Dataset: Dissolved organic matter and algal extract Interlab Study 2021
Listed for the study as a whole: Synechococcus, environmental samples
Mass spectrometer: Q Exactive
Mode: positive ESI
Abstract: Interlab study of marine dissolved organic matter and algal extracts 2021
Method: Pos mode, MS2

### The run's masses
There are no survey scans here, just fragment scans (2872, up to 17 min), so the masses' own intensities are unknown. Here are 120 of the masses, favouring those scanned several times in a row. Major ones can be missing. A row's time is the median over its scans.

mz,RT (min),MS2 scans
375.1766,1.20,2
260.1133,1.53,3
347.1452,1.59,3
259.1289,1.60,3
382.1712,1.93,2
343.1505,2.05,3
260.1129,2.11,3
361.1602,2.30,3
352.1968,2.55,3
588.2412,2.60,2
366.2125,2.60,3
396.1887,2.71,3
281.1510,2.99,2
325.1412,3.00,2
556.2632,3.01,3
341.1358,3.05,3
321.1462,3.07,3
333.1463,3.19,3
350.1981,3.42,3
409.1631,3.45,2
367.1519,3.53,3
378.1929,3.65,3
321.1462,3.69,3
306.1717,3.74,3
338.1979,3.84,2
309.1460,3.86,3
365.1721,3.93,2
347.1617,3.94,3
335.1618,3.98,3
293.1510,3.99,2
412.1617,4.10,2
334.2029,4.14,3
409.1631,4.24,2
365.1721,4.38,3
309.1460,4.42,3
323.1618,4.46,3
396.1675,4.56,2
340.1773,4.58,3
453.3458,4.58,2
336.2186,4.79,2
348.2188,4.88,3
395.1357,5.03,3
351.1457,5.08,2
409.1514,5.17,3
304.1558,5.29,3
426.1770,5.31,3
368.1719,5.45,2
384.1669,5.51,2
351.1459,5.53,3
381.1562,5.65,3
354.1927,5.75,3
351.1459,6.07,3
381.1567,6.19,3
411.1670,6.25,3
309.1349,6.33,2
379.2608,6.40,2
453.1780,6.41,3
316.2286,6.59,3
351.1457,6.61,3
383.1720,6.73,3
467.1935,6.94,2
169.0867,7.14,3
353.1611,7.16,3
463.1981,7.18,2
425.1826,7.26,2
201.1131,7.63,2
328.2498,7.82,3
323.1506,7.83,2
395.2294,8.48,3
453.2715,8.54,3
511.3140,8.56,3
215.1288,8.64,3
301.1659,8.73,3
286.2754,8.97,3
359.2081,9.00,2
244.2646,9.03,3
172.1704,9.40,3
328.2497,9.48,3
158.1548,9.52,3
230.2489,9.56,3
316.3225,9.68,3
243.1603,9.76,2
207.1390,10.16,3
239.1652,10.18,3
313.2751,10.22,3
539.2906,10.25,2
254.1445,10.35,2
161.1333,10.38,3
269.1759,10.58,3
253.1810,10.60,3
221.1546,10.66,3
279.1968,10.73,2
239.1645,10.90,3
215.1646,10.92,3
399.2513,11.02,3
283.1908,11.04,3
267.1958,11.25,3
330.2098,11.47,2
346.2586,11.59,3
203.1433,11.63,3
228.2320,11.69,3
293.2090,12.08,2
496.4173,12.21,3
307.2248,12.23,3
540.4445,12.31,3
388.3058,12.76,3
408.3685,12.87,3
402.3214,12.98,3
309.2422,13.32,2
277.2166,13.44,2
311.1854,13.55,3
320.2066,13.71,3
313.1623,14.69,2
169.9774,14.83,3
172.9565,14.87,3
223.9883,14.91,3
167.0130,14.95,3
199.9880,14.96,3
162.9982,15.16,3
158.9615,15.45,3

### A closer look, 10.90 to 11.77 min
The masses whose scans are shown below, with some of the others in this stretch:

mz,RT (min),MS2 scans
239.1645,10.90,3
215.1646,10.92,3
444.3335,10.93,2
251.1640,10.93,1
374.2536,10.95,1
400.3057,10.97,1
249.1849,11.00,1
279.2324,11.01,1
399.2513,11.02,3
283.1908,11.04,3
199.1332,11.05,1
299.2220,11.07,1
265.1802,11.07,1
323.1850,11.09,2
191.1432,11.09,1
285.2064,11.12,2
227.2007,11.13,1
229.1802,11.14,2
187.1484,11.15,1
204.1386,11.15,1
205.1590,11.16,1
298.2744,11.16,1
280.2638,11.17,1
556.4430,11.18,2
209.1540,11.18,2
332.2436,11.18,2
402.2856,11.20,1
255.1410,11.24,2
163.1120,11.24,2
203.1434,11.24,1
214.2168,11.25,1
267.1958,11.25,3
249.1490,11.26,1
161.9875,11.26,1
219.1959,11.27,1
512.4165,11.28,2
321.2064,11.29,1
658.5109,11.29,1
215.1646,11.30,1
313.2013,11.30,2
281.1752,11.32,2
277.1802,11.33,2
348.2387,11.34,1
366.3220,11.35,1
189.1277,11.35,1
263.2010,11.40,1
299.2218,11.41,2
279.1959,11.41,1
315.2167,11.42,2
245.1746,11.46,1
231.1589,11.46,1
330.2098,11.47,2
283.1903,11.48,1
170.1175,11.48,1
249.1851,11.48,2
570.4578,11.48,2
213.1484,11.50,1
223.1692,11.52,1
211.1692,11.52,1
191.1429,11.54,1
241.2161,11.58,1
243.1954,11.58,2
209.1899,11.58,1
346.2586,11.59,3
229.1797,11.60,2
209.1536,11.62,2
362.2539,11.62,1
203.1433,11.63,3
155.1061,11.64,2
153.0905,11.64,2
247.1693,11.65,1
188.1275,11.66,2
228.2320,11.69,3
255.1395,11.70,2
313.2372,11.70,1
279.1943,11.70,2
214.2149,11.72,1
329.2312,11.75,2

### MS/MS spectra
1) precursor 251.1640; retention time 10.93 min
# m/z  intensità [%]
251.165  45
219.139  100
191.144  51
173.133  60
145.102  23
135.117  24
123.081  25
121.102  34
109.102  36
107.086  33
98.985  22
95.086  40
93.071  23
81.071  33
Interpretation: Ion C15H23O3+, likely [M+H]+ of C15H22O3; structure open.
Peaks: 81.071 = C6H9+ loss of C9H14O3 | 93.071 = C7H9+ loss of C8H14O3 | 95.086 = C7H11+ loss of C8H12O3 | 107.086 = C8H11+ loss of C7H12O3 | 109.102 = C8H13+ loss of C7H10O3 | 135.117 = C10H15+ loss of C5H8O3 | 173.133 = C13H17+ loss of C2H6O3 | 251.165 = C15H23O3+ precursor

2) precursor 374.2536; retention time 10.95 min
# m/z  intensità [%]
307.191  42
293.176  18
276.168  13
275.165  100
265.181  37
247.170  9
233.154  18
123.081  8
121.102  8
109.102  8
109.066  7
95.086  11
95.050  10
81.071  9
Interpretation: Fragments with one fitting formula: 109.102 C8H13+, 109.066 C7H9O+, 95.086 C7H11+, 95.050 C6H7O+, 81.071 C6H9+. No formula scored well. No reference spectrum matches.

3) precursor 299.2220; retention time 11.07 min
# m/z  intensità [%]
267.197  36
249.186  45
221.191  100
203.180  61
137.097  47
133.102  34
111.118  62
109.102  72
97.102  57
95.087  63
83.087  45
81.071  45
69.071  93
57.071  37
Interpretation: Composition C17H31O4+; not identified further.
Peaks: 57.071 = C4H9+ | 69.071 = C5H9+ | 81.071 = C6H9+ | 83.087 = C6H11+ | 95.087 = C7H11+ | 97.102 = C7H13+ | 109.102 = C8H13+ loss of C9H18O4 | 111.118 = C8H15+ loss of C9H16O4 | 137.097 = C9H13O+ loss of C8H18O3 | 203.180 = C15H23+

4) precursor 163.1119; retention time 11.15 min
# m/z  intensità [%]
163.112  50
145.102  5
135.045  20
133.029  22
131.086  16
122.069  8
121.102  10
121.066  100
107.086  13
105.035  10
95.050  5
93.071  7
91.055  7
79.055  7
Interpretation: Composition C11H15O+; not identified further.
Peaks: 79.055 = C6H7+ loss of C5H8O | 91.055 = C7H7+ loss of C4H8O | 93.071 = C7H9+ loss of C4H6O | 95.050 = C6H7O+ loss of C5H8 | 105.035 = C7H5O+ loss of C4H10 | 107.086 = C8H11+ loss of C3H4O | 121.066 = C8H9O+ loss of C3H6 | 131.086 = C10H11+ loss of CH4O | 163.112 = C11H15O+ precursor

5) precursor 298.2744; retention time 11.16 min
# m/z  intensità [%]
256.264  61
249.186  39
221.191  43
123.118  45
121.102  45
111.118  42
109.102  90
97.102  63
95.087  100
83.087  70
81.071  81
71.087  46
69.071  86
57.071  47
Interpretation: Composition C18H36NO2+; not identified further.
Peaks: 57.071 = C4H9+ | 69.071 = C5H9+ | 71.087 = C5H11+ | 81.071 = C6H9+ | 83.087 = C6H11+ | 95.087 = C7H11+ | 97.102 = C7H13+ | 109.102 = C8H13+ loss of C10H23NO2 | 111.118 = C8H15+ loss of C10H21NO2 | 123.118 = C9H15+ loss of C9H21NO2

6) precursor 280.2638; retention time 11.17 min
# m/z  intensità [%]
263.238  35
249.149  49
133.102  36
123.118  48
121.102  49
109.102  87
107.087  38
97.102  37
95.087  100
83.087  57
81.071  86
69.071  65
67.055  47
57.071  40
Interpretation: Composition C18H34NO+; not identified further. Likely class: Fatty Acyls.
Peaks: 57.071 = C4H9+ | 67.055 = C5H7+ | 69.071 = C5H9+ | 81.071 = C6H9+ loss of C12H25NO | 83.087 = C6H11+ loss of C12H23NO | 95.087 = C7H11+ loss of C11H23NO | 97.102 = C7H13+ loss of C11H21NO | 107.087 = C8H11+ loss of C10H23NO | 109.102 = C8H13+ loss of C10H21NO | 123.118 = C9H15+ loss of C9H19NO

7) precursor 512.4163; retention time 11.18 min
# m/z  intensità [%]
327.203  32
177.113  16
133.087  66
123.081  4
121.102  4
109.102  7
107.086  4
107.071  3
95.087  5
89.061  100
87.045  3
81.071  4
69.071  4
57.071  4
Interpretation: Ion C26H58NO8+, likely [M+NH4]+ of C26H54O8; structure open.
Peaks: 81.071 = C6H9+ | 89.061 = C4H9O2+ | 95.087 = C7H11+ | 109.102 = C8H13+ | 177.113 = C8H17O4+

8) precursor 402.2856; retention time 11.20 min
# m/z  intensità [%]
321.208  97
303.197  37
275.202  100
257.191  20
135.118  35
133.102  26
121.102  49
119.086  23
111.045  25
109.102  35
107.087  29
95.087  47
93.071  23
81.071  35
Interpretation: Ion C21H40NO6+, likely [M+NH4]+ of C21H36O6; structure open.
Peaks: 81.071 = C6H9+ | 93.071 = C7H9+ | 95.087 = C7H11+ | 107.087 = C8H11+ | 109.102 = C8H13+ | 111.045 = C6H7O2+ | 119.086 = C9H11+ | 135.118 = C10H15+ | 257.191 = C18H25O+

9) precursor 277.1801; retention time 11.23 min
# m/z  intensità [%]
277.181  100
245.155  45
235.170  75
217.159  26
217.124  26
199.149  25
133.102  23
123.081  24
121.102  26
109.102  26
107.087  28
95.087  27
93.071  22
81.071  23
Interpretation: Ion formula probably C17H25O3+. A better scan would help confirm this.
Peaks: 81.071 = C6H9+ loss of C11H16O3 | 93.071 = C7H9+ loss of C10H16O3 | 95.087 = C7H11+ loss of C10H14O3 | 107.087 = C8H11+ loss of C9H14O3 | 109.102 = C8H13+ loss of C9H12O3 | 199.149 = C15H19+ loss of C2H6O3 | 217.124 = C14H17O2+ loss of C3H8O | 277.181 = C17H25O3+ precursor

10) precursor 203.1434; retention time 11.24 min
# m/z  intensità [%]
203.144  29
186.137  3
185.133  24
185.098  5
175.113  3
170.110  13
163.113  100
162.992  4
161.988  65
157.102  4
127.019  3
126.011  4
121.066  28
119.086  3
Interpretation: Composition C14H19O+; not identified further.
Peaks: 121.066 = C8H9O+ loss of C6H10 | 157.102 = C12H13+ loss of C2H6O | 163.113 = C11H15O+ loss of C3H4 | 170.110 = C13H14+• | 185.133 = C14H17+ loss of H2O | 203.144 = C14H19O+ precursor

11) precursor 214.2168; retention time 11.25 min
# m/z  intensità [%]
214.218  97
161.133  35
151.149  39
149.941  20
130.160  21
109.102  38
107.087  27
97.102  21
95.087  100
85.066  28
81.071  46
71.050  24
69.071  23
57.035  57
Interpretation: Ion formula probably C13H28NO+.
Peaks: 57.035 = C3H5O+ loss of C10H23N | 69.071 = C5H9+ loss of C8H19NO | 71.050 = C4H7O+ loss of C9H21N | 81.071 = C6H9+ | 85.066 = C5H9O+ loss of C8H19N | 95.087 = C7H11+ | 97.102 = C7H13+ loss of C6H15NO | 107.087 = C8H11+ | 109.102 = C8H13+ | 130.160 = C8H20N+ loss of C5H8O | 151.149 = C11H19+ | 214.218 = C13H28NO+ precursor

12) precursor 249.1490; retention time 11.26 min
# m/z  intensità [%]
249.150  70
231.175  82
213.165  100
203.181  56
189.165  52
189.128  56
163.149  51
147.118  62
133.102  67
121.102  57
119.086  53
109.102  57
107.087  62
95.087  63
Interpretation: Composition C15H21O3+; not identified further.
Peaks: 95.087 = C7H11+ loss of C8H10O3 | 107.087 = C8H11+ loss of C7H10O3 | 109.102 = C8H13+ loss of C7H8O3 | 119.086 = C9H11+ loss of C6H10O3 | 147.118 = C11H15+ loss of C4H6O3 | 163.149 = C12H19+ loss of C3H2O3 | 189.128 = C13H17O+ loss of C2H4O2 | 249.150 = C15H21O3+ precursor

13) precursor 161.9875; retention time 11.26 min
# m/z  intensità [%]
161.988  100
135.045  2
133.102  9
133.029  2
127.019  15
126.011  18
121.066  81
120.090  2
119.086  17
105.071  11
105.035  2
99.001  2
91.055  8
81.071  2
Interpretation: Ion C6H6Cl2N+, likely [M+H]+ of C6H5Cl2N; structure open.

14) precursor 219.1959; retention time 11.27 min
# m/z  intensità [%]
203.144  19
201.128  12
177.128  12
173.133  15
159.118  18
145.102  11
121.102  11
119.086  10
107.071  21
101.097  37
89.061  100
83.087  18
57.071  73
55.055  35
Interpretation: Ion C12H27O3+, likely [M+H]+ of C12H26O3; structure open.
Peaks: 55.055 = C4H7+ | 57.071 = C4H9+ loss of C8H18O3 | 83.087 = C6H11+ | 101.097 = C6H13O+ loss of C6H14O2 | 107.071 = C4H11O3+ loss of C8H16
Possible structures for C12H26O3 [M+H]+ (probability): 48% 1-[2-(2-butoxyethoxy)ethoxy]butane, CCCCOCCOCCOCCCC | 52% other

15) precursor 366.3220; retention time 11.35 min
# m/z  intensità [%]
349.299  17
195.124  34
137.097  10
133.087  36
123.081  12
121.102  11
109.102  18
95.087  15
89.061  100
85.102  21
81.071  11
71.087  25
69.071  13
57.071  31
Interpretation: Ion C19H44NO5+, likely [M+NH4]+ of C19H40O5; structure open.
Peaks: 57.071 = C4H9+ | 69.071 = C5H9+ | 71.087 = C5H11+ | 81.071 = C6H9+ | 85.102 = C6H13+ | 95.087 = C7H11+ | 109.102 = C8H13+ | 137.097 = C9H13O+ | 195.124 = C8H19O5+ loss of C11H25N | 349.299 = C19H41O5+ loss of NH3
Possible structures for C19H40O5 [M+NH4]+ (probability): 50% 2-[2-[2-(2-undecoxyethoxy)ethoxy]ethoxy]ethanol, CCCCCCCCCCCOCCOCCOCCOCCO | 4% 2-[2-[2-[2-(9-methyldecoxy)ethoxy]ethoxy]ethoxy]ethanol, CC(C)CCCCCCCCOCCOCCOCCOCCO | 46% other

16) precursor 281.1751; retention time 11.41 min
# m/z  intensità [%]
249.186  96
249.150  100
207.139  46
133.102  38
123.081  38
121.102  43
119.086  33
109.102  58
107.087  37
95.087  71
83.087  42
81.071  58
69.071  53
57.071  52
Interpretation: Ion C14H26NaO4+, likely [M+Na]+ of C14H26O4; structure open.
Peaks: 57.071 = C4H9+ | 69.071 = C5H9+ | 81.071 = C6H9+ | 83.087 = C6H11+ loss of C8H15NaO4 | 95.087 = C7H11+ loss of C7H15NaO4 | 107.087 = C8H11+ | 109.102 = C8H13+ loss of C6H13NaO4 | 119.086 = C9H11+ | 207.139 = C13H19O2+

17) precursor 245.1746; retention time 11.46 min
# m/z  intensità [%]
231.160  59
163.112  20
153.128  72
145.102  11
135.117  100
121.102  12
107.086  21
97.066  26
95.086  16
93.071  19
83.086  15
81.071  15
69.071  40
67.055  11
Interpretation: Ion C13H25O4+, likely [M+H]+ of C13H24O4; structure open.
Peaks: 67.055 = C5H7+ loss of C8H18O4 | 69.071 = C5H9+ loss of C8H16O4 | 81.071 = C6H9+ loss of C7H16O4 | 83.086 = C6H11+ loss of C7H14O4 | 93.071 = C7H9+ | 95.086 = C7H11+ loss of C6H14O4 | 97.066 = C6H9O+ loss of C7H16O3 | 107.086 = C8H11+ | 135.117 = C10H15+ | 153.128 = C10H17O+ loss of C3H8O3
Possible structures for C13H24O4 [M+H]+ (probability): 14% Dimethyl undecanedioate, COC(=O)CCCCCCCCCC(=O)OC | 4% 12-methoxy-12-oxododecanoic acid, COC(=O)CCCCCCCCCCC(=O)O | 82% other

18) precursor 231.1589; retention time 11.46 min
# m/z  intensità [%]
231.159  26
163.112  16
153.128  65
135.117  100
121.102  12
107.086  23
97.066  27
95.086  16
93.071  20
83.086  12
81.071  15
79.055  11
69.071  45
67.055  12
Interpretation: Composition C12H23O4+; not identified further.
Peaks: 67.055 = C5H7+ loss of C7H16O4 | 69.071 = C5H9+ loss of C7H14O4 | 79.055 = C6H7+ | 81.071 = C6H9+ loss of C6H14O4 | 83.086 = C6H11+ loss of C6H12O4 | 93.071 = C7H9+ | 95.086 = C7H11+ loss of C5H12O4 | 97.066 = C6H9O+ loss of C6H14O3 | 107.086 = C8H11+ | 135.117 = C10H15+ | 231.159 = C12H23O4+ precursor

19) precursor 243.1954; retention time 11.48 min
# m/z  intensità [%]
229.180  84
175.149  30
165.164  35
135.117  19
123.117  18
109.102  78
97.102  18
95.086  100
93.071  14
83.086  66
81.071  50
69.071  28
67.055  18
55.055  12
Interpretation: Ion C14H27O3+, likely [M+H]+ of C14H26O3; structure open.
Peaks: 55.055 = C4H7+ loss of C10H20O3 | 67.055 = C5H7+ loss of C9H20O3 | 69.071 = C5H9+ loss of C9H18O3 | 81.071 = C6H9+ loss of C8H18O3 | 83.086 = C6H11+ loss of C8H16O3 | 93.071 = C7H9+ | 95.086 = C7H11+ loss of C7H16O3 | 97.102 = C7H13+ loss of C7H14O3 | 109.102 = C8H13+ loss of C6H14O3 | 123.117 = C9H15+ loss of C5H12O3 | 165.164 = C12H21+ loss of C2H6O3
Possible structures for C14H26O3 [M+H]+ (probability): 14% methyl 11-oxotridecanoate, CCC(=O)CCCCCCCCCC(=O)OC | 86% other

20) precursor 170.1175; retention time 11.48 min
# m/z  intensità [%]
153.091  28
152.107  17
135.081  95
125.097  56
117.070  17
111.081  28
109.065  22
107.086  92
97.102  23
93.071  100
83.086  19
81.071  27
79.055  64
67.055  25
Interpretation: Composition C9H16NO2+; not identified further.
Peaks: 67.055 = C5H7+ loss of C4H9NO2 | 79.055 = C6H7+ loss of C3H9NO2 | 81.071 = C6H9+ loss of C3H7NO2 | 83.086 = C6H11+ loss of C3H5NO2 | 93.071 = C7H9+ loss of C2H7NO2 | 97.102 = C7H13+ loss of C2H3NO2 | 107.086 = C8H11+ loss of CH5NO2 | 109.065 = C7H9O+ loss of C2H7NO | 111.081 = C7H11O+ loss of C2H5NO | 117.070 = C9H9+ loss of 2 H2O + NH3 | 125.097 = C8H13O+ loss of CH3NO

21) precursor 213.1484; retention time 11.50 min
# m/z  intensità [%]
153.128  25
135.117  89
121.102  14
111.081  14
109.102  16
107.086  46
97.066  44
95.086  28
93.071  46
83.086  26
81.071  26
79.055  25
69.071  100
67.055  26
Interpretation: Composition C12H21O3+; not identified further.
Peaks: 67.055 = C5H7+ loss of C7H14O3 | 69.071 = C5H9+ loss of C7H12O3 | 79.055 = C6H7+ loss of C6H14O3 | 81.071 = C6H9+ loss of C6H12O3 | 83.086 = C6H11+ loss of C6H10O3 | 93.071 = C7H9+ loss of C5H12O3 | 95.086 = C7H11+ loss of C5H10O3 | 97.066 = C6H9O+ loss of C6H12O2 | 107.086 = C8H11+ loss of C4H10O3 | 109.102 = C8H13+ loss of C4H8O3 | 111.081 = C7H11O+ loss of C5H10O2 | 135.117 = C10H15+ loss of C2H6O3

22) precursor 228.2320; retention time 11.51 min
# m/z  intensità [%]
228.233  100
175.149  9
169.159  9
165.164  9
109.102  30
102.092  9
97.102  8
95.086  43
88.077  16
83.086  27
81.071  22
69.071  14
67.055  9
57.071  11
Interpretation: Ion C14H30NO+, likely [M+H]+ of C14H29NO; structure open.
Peaks: 57.071 = C4H9+ loss of C10H21NO | 67.055 = C5H7+ | 69.071 = C5H9+ loss of C9H21NO | 81.071 = C6H9+ | 83.086 = C6H11+ loss of C8H19NO | 88.077 = C4H10NO+ loss of C10H20 | 95.086 = C7H11+ | 97.102 = C7H13+ loss of C7H17NO | 102.092 = C5H12NO+ loss of C9H18 | 109.102 = C8H13+ | 165.164 = C12H21+ | 228.233 = C14H30NO+ precursor
Possible structures for C14H29NO [M+H]+ (probability): 27% 2-aminotetradec-3-en-1-ol, CCCCCCCCCCC=CC(N)CO | 73% other

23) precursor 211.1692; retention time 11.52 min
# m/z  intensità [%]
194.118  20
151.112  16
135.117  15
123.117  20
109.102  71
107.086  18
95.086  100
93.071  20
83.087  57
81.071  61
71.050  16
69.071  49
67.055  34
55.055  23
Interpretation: Probably FA 13:1;O, C13H24O3, as [M+H-H2O]+.
Peaks: 55.055 = C4H7+ loss of C9H16O2 | 67.055 = C5H7+ loss of C8H16O2 | 69.071 = C5H9+ loss of C8H14O2 | 71.050 = C4H7O+ loss of C9H16O | 81.071 = C6H9+ loss of C7H14O2 | 83.087 = C6H11+ loss of C7H12O2 | 93.071 = C7H9+ loss of C6H14O2 | 95.086 = C7H11+ loss of C6H12O2 | 107.086 = C8H11+ loss of C5H12O2 | 109.102 = C8H13+ loss of C5H10O2 | 123.117 = C9H15+ loss of C4H8O2 | 135.117 = C10H15+ loss of C3H8O2 | 151.112 = C10H15O+ loss of C3H8O

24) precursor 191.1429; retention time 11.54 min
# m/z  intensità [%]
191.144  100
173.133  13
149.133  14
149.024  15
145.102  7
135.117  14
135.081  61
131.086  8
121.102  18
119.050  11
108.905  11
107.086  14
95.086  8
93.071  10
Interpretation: Composition C13H19O+; not identified further.
Peaks: 93.071 = C7H9+ loss of C6H10O | 95.086 = C7H11+ loss of C6H8O | 107.086 = C8H11+ loss of C5H8O | 119.050 = C8H7O+ loss of C5H12 | 131.086 = C10H11+ loss of C3H8O | 135.117 = C10H15+ loss of C3H4O | 149.133 = C11H17+ loss of C2H2O | 173.133 = C13H17+ loss of H2O | 191.144 = C13H19O+ precursor

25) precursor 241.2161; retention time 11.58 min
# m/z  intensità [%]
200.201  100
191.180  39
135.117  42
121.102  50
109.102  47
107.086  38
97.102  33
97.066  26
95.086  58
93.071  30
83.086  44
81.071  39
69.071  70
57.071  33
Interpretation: Composition C15H29O2+; not identified further.
Peaks: 57.071 = C4H9+ loss of C11H20O2 | 69.071 = C5H9+ loss of C10H20O2 | 81.071 = C6H9+ loss of C9H20O2 | 83.086 = C6H11+ loss of C9H18O2 | 93.071 = C7H9+ | 95.086 = C7H11+ loss of C8H18O2 | 97.066 = C6H9O+ loss of C9H20O | 97.102 = C7H13+ loss of C8H16O2 | 107.086 = C8H11+ | 109.102 = C8H13+ loss of C7H16O2

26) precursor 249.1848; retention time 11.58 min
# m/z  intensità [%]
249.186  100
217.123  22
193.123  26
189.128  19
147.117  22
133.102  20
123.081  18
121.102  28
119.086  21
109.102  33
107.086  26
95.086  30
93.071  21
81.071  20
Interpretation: Composition C16H25O2+; not identified further.
Peaks: 81.071 = C6H9+ loss of C10H16O2 | 93.071 = C7H9+ loss of C9H16O2 | 95.086 = C7H11+ loss of C9H14O2 | 107.086 = C8H11+ loss of C8H14O2 | 109.102 = C8H13+ loss of C8H12O2 | 119.086 = C9H11+ loss of C7H14O2 | 147.117 = C11H15+ loss of C5H10O2 | 249.186 = C16H25O2+ precursor

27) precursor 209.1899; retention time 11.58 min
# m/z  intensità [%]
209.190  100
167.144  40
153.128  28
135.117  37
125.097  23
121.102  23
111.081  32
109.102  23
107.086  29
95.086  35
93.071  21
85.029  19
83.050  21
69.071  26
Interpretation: Composition C14H25O+; not identified further.
Peaks: 69.071 = C5H9+ loss of C9H16O | 83.050 = C5H7O+ loss of C9H18 | 93.071 = C7H9+ loss of C7H16O | 95.086 = C7H11+ loss of C7H14O | 107.086 = C8H11+ loss of C6H14O | 109.102 = C8H13+ loss of C6H12O | 111.081 = C7H11O+ loss of C7H14 | 125.097 = C8H13O+ loss of C6H12 | 135.117 = C10H15+ loss of C4H10O | 153.128 = C10H17O+ loss of C4H8 | 209.190 = C14H25O+ precursor

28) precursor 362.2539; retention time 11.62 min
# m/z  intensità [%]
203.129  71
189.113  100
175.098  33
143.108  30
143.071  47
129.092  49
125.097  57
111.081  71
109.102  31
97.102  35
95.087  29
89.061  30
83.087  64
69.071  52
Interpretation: Ion C18H36NO6+, likely [M+NH4]+ of C18H32O6; structure open.
Peaks: 69.071 = C5H9+ | 83.087 = C6H11+ | 89.061 = C4H9O2+ | 95.087 = C7H11+ | 97.102 = C7H13+ | 109.102 = C8H13+ | 111.081 = C7H11O+ | 125.097 = C8H13O+ | 129.092 = C7H13O2+ | 143.071 = C7H11O3+ | 143.108 = C8H15O2+ | 175.098 = C8H15O4+ loss of C10H21NO2 | 189.113 = C9H17O4+ loss of C9H19NO2 | 203.129 = C10H19O4+ loss of C8H17NO2

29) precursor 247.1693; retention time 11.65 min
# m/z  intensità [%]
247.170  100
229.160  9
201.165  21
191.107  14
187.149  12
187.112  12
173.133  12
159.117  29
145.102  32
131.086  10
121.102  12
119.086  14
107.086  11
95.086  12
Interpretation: Composition C16H23O2+; not identified further.
Peaks: 95.086 = C7H11+ loss of C9H12O2 | 107.086 = C8H11+ loss of C8H12O2 | 119.086 = C9H11+ loss of C7H12O2 | 131.086 = C10H11+ loss of C6H12O2 | 159.117 = C12H15+ loss of C4H8O2 | 173.133 = C13H17+ loss of C3H6O2 | 187.112 = C13H15O+ loss of C3H8O | 247.170 = C16H23O2+ precursor

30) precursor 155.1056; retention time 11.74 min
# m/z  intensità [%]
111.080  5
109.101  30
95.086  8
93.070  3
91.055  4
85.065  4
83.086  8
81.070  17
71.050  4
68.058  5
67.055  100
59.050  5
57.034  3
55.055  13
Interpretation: Losses from the precursor: CH2O2 to 109.101. Fragments with one fitting formula: 83.086 C6H11+, 81.070 C6H9+, 67.055 C5H7+, 55.055 C4H7+. No formula scored well. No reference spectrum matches.

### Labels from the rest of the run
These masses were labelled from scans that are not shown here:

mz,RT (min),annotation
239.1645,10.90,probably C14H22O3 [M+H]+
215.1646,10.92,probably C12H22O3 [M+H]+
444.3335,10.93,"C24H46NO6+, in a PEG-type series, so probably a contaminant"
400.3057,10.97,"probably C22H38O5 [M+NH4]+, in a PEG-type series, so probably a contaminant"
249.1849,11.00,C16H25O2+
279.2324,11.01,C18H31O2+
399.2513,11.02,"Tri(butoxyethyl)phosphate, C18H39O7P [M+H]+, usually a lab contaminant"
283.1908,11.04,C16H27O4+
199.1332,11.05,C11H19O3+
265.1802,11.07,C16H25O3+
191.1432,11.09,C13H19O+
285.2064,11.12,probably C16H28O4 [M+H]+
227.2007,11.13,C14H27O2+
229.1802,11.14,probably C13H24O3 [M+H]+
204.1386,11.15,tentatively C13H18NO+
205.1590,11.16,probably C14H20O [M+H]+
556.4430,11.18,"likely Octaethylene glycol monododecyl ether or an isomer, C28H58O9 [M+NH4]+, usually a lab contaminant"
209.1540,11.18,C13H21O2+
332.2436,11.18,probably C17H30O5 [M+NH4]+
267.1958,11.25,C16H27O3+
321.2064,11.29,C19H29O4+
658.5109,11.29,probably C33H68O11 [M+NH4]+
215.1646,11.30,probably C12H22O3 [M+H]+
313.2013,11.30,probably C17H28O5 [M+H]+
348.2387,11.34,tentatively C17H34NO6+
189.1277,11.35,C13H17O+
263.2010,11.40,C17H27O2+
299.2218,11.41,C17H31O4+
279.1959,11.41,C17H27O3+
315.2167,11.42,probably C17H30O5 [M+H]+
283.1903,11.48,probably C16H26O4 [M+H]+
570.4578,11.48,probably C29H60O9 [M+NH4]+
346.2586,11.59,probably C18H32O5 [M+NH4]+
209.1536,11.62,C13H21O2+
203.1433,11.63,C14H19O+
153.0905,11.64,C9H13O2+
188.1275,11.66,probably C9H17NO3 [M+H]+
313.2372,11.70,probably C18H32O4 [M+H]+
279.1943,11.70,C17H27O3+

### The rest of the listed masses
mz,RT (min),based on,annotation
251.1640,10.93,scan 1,probably C15H22O3 [M+H]+
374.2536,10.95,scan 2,unknown
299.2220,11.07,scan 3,C17H31O4+
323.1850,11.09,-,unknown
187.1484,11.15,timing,probably [M+H-H2O]+ of the molecule that gives 205.1590 (C14H20O)
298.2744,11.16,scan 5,C18H36NO2+
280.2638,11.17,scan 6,C18H34NO+
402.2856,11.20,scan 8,probably C21H36O6 [M+NH4]+
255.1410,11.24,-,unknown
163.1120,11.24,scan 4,C11H15O+
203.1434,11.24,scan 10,C14H19O+
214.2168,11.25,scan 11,tentatively C13H28NO+
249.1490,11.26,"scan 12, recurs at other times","C15H21O3+ (perhaps background, or a peak's tail)"
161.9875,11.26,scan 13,probably C6H5Cl2N [M+H]+
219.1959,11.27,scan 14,probably C12H26O3 [M+H]+
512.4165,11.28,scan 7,probably C26H54O8 [M+NH4]+
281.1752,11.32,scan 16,probably C14H26O4 [M+Na]+
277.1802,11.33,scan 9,tentatively C17H25O3+
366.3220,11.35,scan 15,probably C19H40O5 [M+NH4]+
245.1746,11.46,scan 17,probably C13H24O4 [M+H]+
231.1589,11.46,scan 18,C12H23O4+
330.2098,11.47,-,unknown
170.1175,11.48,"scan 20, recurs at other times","C9H16NO2+ (perhaps background, or a peak's tail)"
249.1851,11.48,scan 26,C16H25O2+
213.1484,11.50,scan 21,C12H21O3+
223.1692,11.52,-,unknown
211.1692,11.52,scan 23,"likely FA 13:1;O, C13H24O3 [M+H-H2O]+"
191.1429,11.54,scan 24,C13H19O+
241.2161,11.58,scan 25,C15H29O2+
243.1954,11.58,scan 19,probably C14H26O3 [M+H]+
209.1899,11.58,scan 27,C14H25O+
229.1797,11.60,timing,probably [M+H]+ of the molecule that gives 211.1692 (likely FA 13:1;O)
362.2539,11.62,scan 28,probably C18H32O6 [M+NH4]+
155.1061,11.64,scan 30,unknown
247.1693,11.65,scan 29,C16H23O2+
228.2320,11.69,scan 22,probably C14H29NO [M+H]+
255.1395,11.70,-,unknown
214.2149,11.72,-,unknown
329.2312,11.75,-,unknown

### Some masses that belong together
- At 11.16 min, 2 masses probably come from one molecule, C14H20O: 205.1590 [M+H]+ and 187.1484 [M+H-H2O]+.
- At 11.52 min, 2 masses probably come from one molecule, likely FA 13:1;O (C13H24O3): 211.1692 [M+H-H2O]+ and 229.1797 [M+H]+.